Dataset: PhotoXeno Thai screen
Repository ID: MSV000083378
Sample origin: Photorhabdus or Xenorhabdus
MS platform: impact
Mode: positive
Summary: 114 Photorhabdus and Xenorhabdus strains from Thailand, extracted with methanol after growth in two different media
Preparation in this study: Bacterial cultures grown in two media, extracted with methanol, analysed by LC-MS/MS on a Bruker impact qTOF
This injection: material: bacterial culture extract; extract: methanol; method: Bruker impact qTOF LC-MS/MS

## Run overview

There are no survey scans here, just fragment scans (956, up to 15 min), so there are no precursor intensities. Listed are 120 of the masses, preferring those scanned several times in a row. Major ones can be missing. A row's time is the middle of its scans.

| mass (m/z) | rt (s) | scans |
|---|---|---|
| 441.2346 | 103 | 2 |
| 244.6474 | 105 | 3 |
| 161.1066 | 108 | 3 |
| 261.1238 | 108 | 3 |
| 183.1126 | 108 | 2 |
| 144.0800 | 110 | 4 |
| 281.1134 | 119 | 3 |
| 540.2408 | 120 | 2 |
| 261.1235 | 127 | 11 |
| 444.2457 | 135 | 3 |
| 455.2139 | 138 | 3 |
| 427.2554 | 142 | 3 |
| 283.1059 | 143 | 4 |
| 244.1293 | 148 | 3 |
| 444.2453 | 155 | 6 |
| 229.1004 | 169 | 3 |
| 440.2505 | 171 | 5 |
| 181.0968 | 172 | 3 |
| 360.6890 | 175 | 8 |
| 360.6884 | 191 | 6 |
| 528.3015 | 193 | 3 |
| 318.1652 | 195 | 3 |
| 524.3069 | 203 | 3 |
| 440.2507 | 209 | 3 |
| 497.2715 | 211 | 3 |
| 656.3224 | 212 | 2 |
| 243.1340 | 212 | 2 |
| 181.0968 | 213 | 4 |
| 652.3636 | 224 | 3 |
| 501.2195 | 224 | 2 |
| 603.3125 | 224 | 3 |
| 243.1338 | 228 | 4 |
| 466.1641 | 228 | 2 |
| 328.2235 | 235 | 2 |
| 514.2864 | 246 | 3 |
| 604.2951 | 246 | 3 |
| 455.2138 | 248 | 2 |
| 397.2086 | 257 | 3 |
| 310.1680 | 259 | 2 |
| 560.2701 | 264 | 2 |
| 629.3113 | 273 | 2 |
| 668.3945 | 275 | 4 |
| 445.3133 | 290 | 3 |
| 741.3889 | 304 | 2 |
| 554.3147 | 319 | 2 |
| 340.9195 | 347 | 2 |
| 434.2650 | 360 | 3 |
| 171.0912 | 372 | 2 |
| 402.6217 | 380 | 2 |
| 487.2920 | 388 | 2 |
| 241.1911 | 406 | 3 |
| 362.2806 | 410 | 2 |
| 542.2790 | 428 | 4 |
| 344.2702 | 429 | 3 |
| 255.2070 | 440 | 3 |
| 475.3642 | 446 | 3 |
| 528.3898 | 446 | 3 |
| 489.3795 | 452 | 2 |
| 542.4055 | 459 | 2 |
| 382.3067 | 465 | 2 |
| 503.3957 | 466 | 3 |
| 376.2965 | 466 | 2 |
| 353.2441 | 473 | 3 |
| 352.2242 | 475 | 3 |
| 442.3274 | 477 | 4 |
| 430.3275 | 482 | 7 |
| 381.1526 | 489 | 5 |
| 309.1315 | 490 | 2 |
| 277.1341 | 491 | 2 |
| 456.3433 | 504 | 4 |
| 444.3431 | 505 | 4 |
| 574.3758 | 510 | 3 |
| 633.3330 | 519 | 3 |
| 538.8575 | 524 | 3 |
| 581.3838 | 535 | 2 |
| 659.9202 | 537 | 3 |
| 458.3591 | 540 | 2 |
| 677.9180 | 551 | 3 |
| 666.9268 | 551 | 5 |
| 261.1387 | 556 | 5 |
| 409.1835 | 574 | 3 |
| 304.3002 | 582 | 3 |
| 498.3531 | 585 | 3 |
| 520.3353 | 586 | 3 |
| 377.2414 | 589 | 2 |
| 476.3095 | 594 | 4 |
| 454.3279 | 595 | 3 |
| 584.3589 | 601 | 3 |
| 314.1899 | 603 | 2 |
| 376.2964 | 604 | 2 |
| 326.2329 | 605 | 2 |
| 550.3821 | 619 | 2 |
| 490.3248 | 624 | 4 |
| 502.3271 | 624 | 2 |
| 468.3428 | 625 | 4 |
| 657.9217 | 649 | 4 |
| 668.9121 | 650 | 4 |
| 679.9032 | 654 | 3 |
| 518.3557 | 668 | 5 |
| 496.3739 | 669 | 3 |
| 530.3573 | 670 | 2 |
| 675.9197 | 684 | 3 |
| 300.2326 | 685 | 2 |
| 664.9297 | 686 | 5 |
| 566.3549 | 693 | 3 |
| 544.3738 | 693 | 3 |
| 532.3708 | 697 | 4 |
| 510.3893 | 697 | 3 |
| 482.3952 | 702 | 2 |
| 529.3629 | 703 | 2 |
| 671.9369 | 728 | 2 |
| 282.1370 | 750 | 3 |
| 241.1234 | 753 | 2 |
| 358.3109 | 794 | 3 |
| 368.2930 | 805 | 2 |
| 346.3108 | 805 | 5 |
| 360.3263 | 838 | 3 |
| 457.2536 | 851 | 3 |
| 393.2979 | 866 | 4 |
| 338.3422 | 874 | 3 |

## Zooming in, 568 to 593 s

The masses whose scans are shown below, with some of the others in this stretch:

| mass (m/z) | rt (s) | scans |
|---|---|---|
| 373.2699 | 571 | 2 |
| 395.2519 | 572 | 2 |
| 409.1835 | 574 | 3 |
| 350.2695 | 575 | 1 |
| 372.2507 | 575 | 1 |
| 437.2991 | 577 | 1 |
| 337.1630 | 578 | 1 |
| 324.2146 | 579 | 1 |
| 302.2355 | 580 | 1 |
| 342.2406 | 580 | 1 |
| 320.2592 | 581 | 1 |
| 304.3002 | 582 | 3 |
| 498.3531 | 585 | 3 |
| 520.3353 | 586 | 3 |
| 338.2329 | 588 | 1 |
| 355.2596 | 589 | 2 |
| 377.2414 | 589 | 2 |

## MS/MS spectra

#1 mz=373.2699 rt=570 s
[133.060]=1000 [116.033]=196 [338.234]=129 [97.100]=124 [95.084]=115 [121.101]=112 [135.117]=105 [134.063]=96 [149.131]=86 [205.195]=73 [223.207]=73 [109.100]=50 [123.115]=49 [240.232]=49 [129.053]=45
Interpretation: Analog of FA 15:1 amide of asparagine; mass difference +18.0106, +H2O. (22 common, 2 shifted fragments) Ion formula C19H37N2O5+. The link is tentative.
Assigned peaks: 95.084 = C7H11+; 97.100 = C7H13+; 109.100 = C8H13+; 116.033 = C4H6NO3+; 121.101 = C9H13+; 123.115 = C9H15+; 133.060 = C4H9N2O3+; 135.117 = C10H15+; 149.131 = C11H17+; 205.195 = C15H25+

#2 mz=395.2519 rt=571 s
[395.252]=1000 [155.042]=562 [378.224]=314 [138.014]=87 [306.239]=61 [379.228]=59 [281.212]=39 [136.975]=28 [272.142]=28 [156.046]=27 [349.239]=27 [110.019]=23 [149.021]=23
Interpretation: Ion C19H36N2NaO5+, likely [M+Na]+ of C19H36N2O5; structure open. (p = 0.98). Class: Carboxylic acids and derivatives.
Structure candidates for C19H36N2O5 [M+Na]+, most likely first: CCCCCCCCCCCCC(O)CC(=O)NC(CC(N)=O)C(=O)O (in silico) 14%; not listed 86%
Assigned peaks: 138.014 = C4H5NNaO3+; 149.021 = C6H6NaO3+; 155.042 = C4H8N2NaO3+; 378.224 = C19H33NNaO5+ (loss of NH3); 395.252 = C19H36N2NaO5+ precursor

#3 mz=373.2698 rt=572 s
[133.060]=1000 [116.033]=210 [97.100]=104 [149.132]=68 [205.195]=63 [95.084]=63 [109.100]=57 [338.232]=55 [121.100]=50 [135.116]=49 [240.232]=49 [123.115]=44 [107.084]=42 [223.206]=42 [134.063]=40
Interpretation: Elutes with scan 2, and the two masses fit one molecule, C19H36N2O5, as [M+Na]+ there and [M+H]+ here. So this ion is probably C19H37N2O5+.
Assigned peaks: 95.084 = C7H11+; 97.100 = C7H13+; 107.084 = C8H11+; 109.100 = C8H13+; 116.033 = C4H6NO3+; 121.100 = C9H13+; 123.115 = C9H15+; 133.060 = C4H9N2O3+; 135.116 = C10H15+; 149.132 = C11H17+; 205.195 = C15H25+; 240.232 = C15H30NO+; 338.232 = C19H32NO4+ (loss of H2O + NH3)

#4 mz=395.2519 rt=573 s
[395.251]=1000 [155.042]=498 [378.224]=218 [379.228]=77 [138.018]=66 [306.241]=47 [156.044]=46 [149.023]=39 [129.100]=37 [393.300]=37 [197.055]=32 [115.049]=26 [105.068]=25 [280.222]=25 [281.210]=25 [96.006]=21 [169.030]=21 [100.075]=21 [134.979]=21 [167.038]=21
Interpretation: Ion C19H36N2NaO5+, likely [M+Na]+ of C19H36N2O5; structure open. (p = 0.98).
Structure candidates for C19H36N2O5 [M+Na]+, most likely first: CCCCCCCCCCCCC(O)CC(=O)NC(CC(N)=O)C(=O)O (in silico) 14%; not listed 86%
Assigned peaks: 96.006 = C2H3NNaO2+; 100.075 = C5H10NO+; 115.049 = C4H7N2O2+; 138.018 = C6H4NO3+; 149.023 = C8H5O3+; 155.042 = C4H8N2NaO3+; 280.222 = C15H31NNaO2+; 281.210 = C17H29O3+; 306.241 = C19H32NO2+; 378.224 = C19H33NNaO5+ (loss of NH3); 395.251 = C19H36N2NaO5+ precursor

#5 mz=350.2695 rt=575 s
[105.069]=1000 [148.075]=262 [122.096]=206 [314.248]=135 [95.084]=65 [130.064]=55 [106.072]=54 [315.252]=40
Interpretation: Ion C21H36NO3+, likely [M+H]+ of C21H35NO3; structure open. (p = 0.82).
Assigned peaks: 95.084 = C7H11+; 105.069 = C8H9+; 122.096 = C8H12N+; 130.064 = C9H8N+; 148.075 = C9H10NO+

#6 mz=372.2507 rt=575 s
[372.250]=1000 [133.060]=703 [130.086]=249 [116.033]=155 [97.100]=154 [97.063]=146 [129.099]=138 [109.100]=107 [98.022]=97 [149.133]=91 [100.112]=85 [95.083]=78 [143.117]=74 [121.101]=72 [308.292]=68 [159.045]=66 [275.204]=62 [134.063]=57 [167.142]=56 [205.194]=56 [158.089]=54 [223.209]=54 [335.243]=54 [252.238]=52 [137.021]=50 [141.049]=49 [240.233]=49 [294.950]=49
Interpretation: Appears at about the same time as scan 5, and the two masses fit one molecule, C21H35NO3, as [M+H]+ there and [M+Na]+ here. So this ion is probably C21H35NNaO3+.
Assigned peaks: 97.063 = C6H9O+; 97.100 = C7H13+; 98.022 = C4H4NO2+; 100.112 = C6H14N+; 109.100 = C8H13+; 116.033 = C4H6NO3+; 121.101 = C9H13+; 130.086 = C6H12NO2+; 133.060 = C7H10NaO+; 137.021 = C5H6NaO3+; 167.142 = C11H19O+; 205.194 = C15H25+; 372.250 = C21H35NNaO3+ precursor

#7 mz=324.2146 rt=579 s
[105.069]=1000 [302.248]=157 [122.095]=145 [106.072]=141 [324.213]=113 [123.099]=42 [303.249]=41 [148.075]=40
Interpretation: Ion formula probably C16H31NNaO4+. This ion alone may not settle the call. (p = 0.71).
Assigned peaks: 105.069 = C8H9+; 122.095 = C8H12N+; 148.075 = C9H10NO+; 324.213 = C16H31NNaO4+ precursor

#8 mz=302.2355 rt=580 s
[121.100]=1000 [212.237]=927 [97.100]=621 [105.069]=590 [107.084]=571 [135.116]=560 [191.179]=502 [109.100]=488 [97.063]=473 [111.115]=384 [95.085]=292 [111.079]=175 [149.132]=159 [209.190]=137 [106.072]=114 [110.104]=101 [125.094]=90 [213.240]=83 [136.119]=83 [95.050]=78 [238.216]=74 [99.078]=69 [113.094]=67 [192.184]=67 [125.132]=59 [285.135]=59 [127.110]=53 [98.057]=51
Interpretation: Ion formula probably C16H32NO4+. (p = 0.72).
Assigned peaks: 95.085 = C7H11+; 97.063 = C6H9O+; 97.100 = C7H13+; 105.069 = C8H9+; 107.084 = C8H11+; 109.100 = C8H13+; 111.079 = C7H11O+; 111.115 = C8H15+; 121.100 = C9H13+; 125.094 = C8H13O+; 125.132 = C9H17+; 127.110 = C8H15O+; 135.116 = C10H15+; 149.132 = C11H17+; 191.179 = C14H23+; 209.190 = C14H25O+ (loss of C2H7NO3); 238.216 = C15H28NO+ (loss of CH2O2 + H2O)

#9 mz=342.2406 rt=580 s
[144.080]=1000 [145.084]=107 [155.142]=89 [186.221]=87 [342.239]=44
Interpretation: Ion C20H33NNaO2+, likely [M+Na]+ of C20H33NO2; structure open. This ion alone may not settle the call. (p = 0.93).
Assigned peaks: 144.080 = C10H10N+; 155.142 = C10H19O+; 186.221 = C12H28N+; 342.239 = C20H33NNaO2+ precursor

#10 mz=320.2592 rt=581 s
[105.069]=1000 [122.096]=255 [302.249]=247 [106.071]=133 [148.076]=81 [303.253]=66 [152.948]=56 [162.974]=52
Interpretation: Elutes with scan 9, and the two masses fit one molecule, C20H33NO2, as [M+Na]+ there and [M+H]+ here. So this ion is probably C20H34NO2+.
Assigned peaks: 105.069 = C8H9+; 122.096 = C8H12N+; 148.076 = C9H10NO+

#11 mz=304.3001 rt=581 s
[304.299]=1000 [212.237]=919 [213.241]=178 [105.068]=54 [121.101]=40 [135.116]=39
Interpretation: [M]+ of C21H38N: Benzododecinium, CCCCCCCCCCCC[N+](C)(C)Cc1ccccc1, or an isomer much like it. (p = 0.91). Class: Benzene and substituted derivatives.
Assigned peaks: 121.101 = C9H13+; 135.116 = C10H15+; 212.237 = C14H30N+ (loss of C7H8); 304.299 = C21H38N+ precursor

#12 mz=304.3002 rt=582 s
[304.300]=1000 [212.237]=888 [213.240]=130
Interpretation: [M]+ of C21H38N: Benzododecinium, CCCCCCCCCCCC[N+](C)(C)Cc1ccccc1, or an isomer much like it. (p = 0.92). Class: Benzene and substituted derivatives.
Assigned peaks: 212.237 = C14H30N+ (loss of C7H8); 304.300 = C21H38N+ precursor

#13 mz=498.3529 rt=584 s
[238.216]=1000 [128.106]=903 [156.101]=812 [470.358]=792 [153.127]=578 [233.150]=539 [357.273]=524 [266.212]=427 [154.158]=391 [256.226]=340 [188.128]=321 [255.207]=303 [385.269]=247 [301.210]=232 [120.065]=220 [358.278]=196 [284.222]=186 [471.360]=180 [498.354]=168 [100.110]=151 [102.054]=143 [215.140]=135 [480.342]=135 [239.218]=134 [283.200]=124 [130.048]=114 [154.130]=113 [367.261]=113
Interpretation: Level 3: related to the [M+H]+ ion of Xefoampeptide B, CCCCCCCC1CC(=O)NC(CC(C)C)C(=O)NC(CC(C)C)C(=O)NC(C(C)C)C(=O)O1, with +O -CH2 (+1.9793 Da). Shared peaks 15, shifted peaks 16. Formula C26H47N3O6, [M+H]+. Treat the relationship as a lead only.
Assigned peaks: 120.065 = C4H10NO3+; 153.127 = C10H17O+; 154.158 = C10H20N+; 156.101 = C8H14NO2+; 188.128 = C9H18NO3+; 233.150 = C13H19N3O+•; 238.216 = C15H28NO+; 255.207 = C14H27N2O2+; 256.226 = C15H30NO2+; 283.200 = C15H27N2O3+; 301.210 = C15H29N2O4+; 357.273 = C19H37N2O4+; 470.358 = C25H48N3O5+ (loss of CO); 498.354 = C26H48N3O6+ precursor

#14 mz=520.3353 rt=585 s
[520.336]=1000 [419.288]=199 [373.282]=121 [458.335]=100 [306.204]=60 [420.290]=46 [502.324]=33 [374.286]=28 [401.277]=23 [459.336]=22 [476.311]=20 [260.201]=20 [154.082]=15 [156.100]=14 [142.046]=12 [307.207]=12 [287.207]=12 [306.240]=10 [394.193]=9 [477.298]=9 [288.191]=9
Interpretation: Comes out with scan 13, and together they fit one molecule, C26H47N3O6, as [M+H]+ there and [M+Na]+ here. That would make the ion C26H47N3NaO6+.
Assigned peaks: 142.046 = C4H9NNaO3+; 154.082 = C6H13NNaO2+; 156.100 = C6H15NNaO2+; 287.207 = C16H28N2NaO+; 306.204 = C18H28NO3+; 394.193 = C17H29N3NaO6+; 458.335 = C25H45N3NaO3+ (loss of CH2O3); 502.324 = C26H45N3NaO5+ (loss of H2O); 520.336 = C26H47N3NaO6+ precursor

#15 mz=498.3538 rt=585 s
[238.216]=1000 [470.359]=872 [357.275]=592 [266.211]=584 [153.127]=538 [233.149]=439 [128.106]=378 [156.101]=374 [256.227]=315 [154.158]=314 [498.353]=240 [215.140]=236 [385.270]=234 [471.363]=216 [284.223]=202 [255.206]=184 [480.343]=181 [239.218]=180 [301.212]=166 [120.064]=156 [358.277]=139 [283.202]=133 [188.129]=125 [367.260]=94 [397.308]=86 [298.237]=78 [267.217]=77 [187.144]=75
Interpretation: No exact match. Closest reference: Xefoampeptide B, CCCCCCCC1CC(=O)NC(CC(C)C)C(=O)NC(CC(C)C)C(=O)NC(C(C)C)C(=O)O1 ([M+H]+ 496.3745), shifted by +1.9793 (+O -CH2). 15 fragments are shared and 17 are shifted. That gives C26H47N3O6 ([M+H]+). The formula is firmer than the structure.
Assigned peaks: 120.064 = C4H10NO3+; 153.127 = C10H17O+; 154.158 = C10H20N+; 187.144 = C9H19N2O2+; 188.129 = C12H16N2+•; 215.140 = C13H17N3+•; 233.149 = C10H21N2O4+; 238.216 = C15H28NO+; 255.206 = C14H27N2O2+; 256.227 = C15H30NO2+; 266.211 = C16H28NO2+; 301.212 = C15H29N2O4+; 385.270 = C25H37O3+; 470.359 = C25H48N3O5+ (loss of CO); 498.353 = C26H48N3O6+ precursor

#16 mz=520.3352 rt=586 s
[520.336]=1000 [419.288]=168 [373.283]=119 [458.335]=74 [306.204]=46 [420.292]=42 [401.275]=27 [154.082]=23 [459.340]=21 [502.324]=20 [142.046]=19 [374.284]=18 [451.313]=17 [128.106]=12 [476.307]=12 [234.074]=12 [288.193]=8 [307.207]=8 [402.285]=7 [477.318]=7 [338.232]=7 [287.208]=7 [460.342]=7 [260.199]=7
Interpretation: Comes out with scan 13, and the two masses fit one molecule, C26H47N3O6, as [M+H]+ there and [M+Na]+ here. So this ion is probably C26H47N3NaO6+.
Assigned peaks: 128.106 = C7H14NO+; 142.046 = C4H9NNaO3+; 260.199 = C17H26NO+; 338.232 = C19H32NO4+; 373.283 = C23H37N2O2+; 458.335 = C25H45N3NaO3+ (loss of CH2O3); 502.324 = C26H45N3NaO5+ (loss of H2O); 520.336 = C26H47N3NaO6+ precursor

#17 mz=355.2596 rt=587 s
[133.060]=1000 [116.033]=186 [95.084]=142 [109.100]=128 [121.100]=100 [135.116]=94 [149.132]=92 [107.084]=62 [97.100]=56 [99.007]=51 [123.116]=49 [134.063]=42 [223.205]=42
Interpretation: Ion C19H35N2O4+, likely [M+H]+ of C19H34N2O4; structure open. (p = 0.99). Class: Carboxylic acids and derivatives.
Assigned peaks: 95.084 = C7H11+; 97.100 = C7H13+; 99.007 = C4H3O3+; 107.084 = C8H11+; 109.100 = C8H13+; 116.033 = C4H6NO3+; 121.100 = C9H13+; 123.116 = C9H15+; 133.060 = C4H9N2O3+; 135.116 = C10H15+; 149.132 = C11H17+; 223.205 = C15H27O+

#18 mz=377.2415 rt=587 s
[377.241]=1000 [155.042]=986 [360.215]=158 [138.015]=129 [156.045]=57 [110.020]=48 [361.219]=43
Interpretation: Appears at about the same time as scan 17, and together they fit one molecule, C19H34N2O4, as [M+H]+ there and [M+Na]+ here. So this ion is probably C19H34N2NaO4+.
Assigned peaks: 110.020 = C3H5NNaO2+; 138.015 = C4H5NNaO3+; 155.042 = C4H8N2NaO3+; 360.215 = C19H31NNaO4+ (loss of NH3); 377.241 = C19H34N2NaO4+ precursor

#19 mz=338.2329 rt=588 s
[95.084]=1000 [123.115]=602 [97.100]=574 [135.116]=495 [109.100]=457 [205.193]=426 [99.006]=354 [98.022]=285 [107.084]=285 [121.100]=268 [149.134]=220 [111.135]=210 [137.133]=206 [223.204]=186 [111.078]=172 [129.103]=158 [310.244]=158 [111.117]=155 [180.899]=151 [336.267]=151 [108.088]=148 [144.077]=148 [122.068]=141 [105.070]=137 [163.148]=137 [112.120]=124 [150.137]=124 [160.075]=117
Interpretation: Appears at about the same time as scan 17, and the two masses fit one molecule, C19H34N2O4, as [M+H]+ there and [M+H-NH3]+ here. The ion is then C19H32NO4+.
Assigned peaks: 95.084 = C7H11+; 97.100 = C7H13+; 98.022 = C4H4NO2+; 105.070 = C8H9+; 107.084 = C8H11+; 109.100 = C8H13+; 111.117 = C8H15+; 121.100 = C9H13+; 135.116 = C10H15+; 160.075 = C10H10NO+; 205.193 = C15H25+; 223.204 = C15H27O+

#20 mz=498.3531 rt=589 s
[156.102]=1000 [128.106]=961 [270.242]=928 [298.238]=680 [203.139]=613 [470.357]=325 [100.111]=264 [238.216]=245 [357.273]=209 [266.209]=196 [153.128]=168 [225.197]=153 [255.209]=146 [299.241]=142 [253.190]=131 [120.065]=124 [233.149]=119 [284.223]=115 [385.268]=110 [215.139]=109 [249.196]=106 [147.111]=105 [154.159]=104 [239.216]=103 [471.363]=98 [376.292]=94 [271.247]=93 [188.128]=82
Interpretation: Ion C26H48N3O6+, likely [M+H]+ of C26H47N3O6; structure open. (p = 0.92). Class: Peptidomimetics. A better scan would help confirm this.
Assigned peaks: 100.111 = C6H14N+; 120.065 = C4H10NO3+; 128.106 = C7H14NO+; 147.111 = C6H15N2O2+; 203.139 = C9H19N2O3+; 215.139 = C10H19N2O3+; 233.149 = C10H21N2O4+; 238.216 = C15H28NO+; 249.196 = C15H25N2O+; 253.190 = C14H25N2O2+; 255.209 = C19H27+; 266.209 = C16H28NO2+; 270.242 = C16H32NO2+; 357.273 = C19H37N2O4+; 376.292 = C22H38N3O2+; 385.268 = C20H37N2O5+; 470.357 = C25H48N3O5+ (loss of CO)

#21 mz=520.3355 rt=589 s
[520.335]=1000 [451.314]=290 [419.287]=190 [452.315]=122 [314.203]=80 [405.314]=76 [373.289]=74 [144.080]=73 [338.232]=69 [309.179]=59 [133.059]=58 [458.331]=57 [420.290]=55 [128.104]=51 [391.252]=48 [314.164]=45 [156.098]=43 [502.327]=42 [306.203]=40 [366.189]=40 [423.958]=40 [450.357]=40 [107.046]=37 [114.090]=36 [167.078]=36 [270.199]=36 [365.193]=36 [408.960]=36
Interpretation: Appears at about the same time as scan 13, and the two masses fit one molecule, C26H47N3O6, as [M+H]+ there and [M+Na]+ here. The ion is then C26H47N3NaO6+.
Assigned peaks: 107.046 = C5H8NaO+; 114.090 = C6H12NO+; 133.059 = C4H9N2O3+; 144.080 = C10H10N+; 156.098 = C6H15NNaO2+; 167.078 = C6H12N2NaO2+; 309.179 = C16H25N2O4+; 314.203 = C13H29N3NaO4+; 338.232 = C19H32NO4+; 391.252 = C20H36N2NaO4+; 458.331 = C25H45N3NaO3+ (loss of CH2O3); 520.335 = C26H47N3NaO6+ precursor

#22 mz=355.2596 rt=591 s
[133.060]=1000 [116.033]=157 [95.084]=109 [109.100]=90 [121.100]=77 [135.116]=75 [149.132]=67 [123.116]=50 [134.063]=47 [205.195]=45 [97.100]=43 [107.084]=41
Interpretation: Ion C19H35N2O4+, likely [M+H]+ of C19H34N2O4; structure open. (p = 0.99). Class: Carboxylic acids and derivatives.
Assigned peaks: 95.084 = C7H11+; 97.100 = C7H13+; 107.084 = C8H11+; 109.100 = C8H13+; 116.033 = C4H6NO3+; 121.100 = C9H13+; 123.116 = C9H15+; 133.060 = C4H9N2O3+; 135.116 = C10H15+; 149.132 = C11H17+; 205.195 = C15H25+

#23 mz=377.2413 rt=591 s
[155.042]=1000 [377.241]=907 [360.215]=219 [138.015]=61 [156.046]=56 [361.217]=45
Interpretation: Elutes with scan 17, and together they fit one molecule, C19H34N2O4, as [M+H]+ there and [M+Na]+ here. The ion is then C19H34N2NaO4+.
Assigned peaks: 138.015 = C4H5NNaO3+; 155.042 = C4H8N2NaO3+; 377.241 = C19H34N2NaO4+ precursor

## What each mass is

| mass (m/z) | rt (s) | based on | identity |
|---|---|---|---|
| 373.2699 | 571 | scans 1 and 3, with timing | probably [M+H]+ of the molecule that gives 395.2519 (C19H36N2O5) |
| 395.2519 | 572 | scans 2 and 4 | probably C19H36N2O5 [M+Na]+ |
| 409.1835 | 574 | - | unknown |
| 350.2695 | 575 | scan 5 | probably C21H35NO3 [M+H]+ |
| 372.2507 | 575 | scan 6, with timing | probably [M+Na]+ of the molecule that gives 350.2695 (C21H35NO3) |
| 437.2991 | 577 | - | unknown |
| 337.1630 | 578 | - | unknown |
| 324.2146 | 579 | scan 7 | tentatively C16H31NNaO4+ |
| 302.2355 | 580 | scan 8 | tentatively C16H32NO4+ |
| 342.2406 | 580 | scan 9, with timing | probably [M+Na]+ of the molecule that gives 320.2592 (C20H33NO2) |
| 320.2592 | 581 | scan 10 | probably C20H33NO2 [M+H]+ |
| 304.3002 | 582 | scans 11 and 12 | Benzododecinium or an isomer, C21H38N [M]+, usually a lab contaminant |
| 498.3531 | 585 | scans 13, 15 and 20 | probably C26H47N3O6 [M+H]+ |
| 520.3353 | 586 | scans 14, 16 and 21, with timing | probably [M+Na]+ of the molecule that gives 498.3531 (C26H47N3O6) |
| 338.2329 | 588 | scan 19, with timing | probably [M+H-NH3]+ of the molecule that gives 355.2596 (C19H34N2O4) |
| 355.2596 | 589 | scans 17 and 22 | probably C19H34N2O4 [M+H]+ |
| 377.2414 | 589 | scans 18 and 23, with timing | probably [M+Na]+ of the molecule that gives 355.2596 (C19H34N2O4) |

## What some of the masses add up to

- At 572 s, 2 masses probably come from one molecule, C19H36N2O5: 395.2519 [M+Na]+ and 373.2699 [M+H]+.
- At 575 s, 2 masses probably come from one molecule, C21H35NO3: 350.2695 [M+H]+ and 372.2507 [M+Na]+.
- At 581 s, 2 masses probably come from one molecule, C20H33NO2: 320.2592 [M+H]+ and 342.2406 [M+Na]+.
- At 585 s, 2 masses probably come from one molecule, C26H47N3O6: 498.3531 [M+H]+ and 520.3353 [M+Na]+.
- At 589 s, 3 masses probably come from one molecule, C19H34N2O4: 355.2596 [M+H]+, 377.2414 [M+Na]+ and 338.2329 [M+H-NH3]+.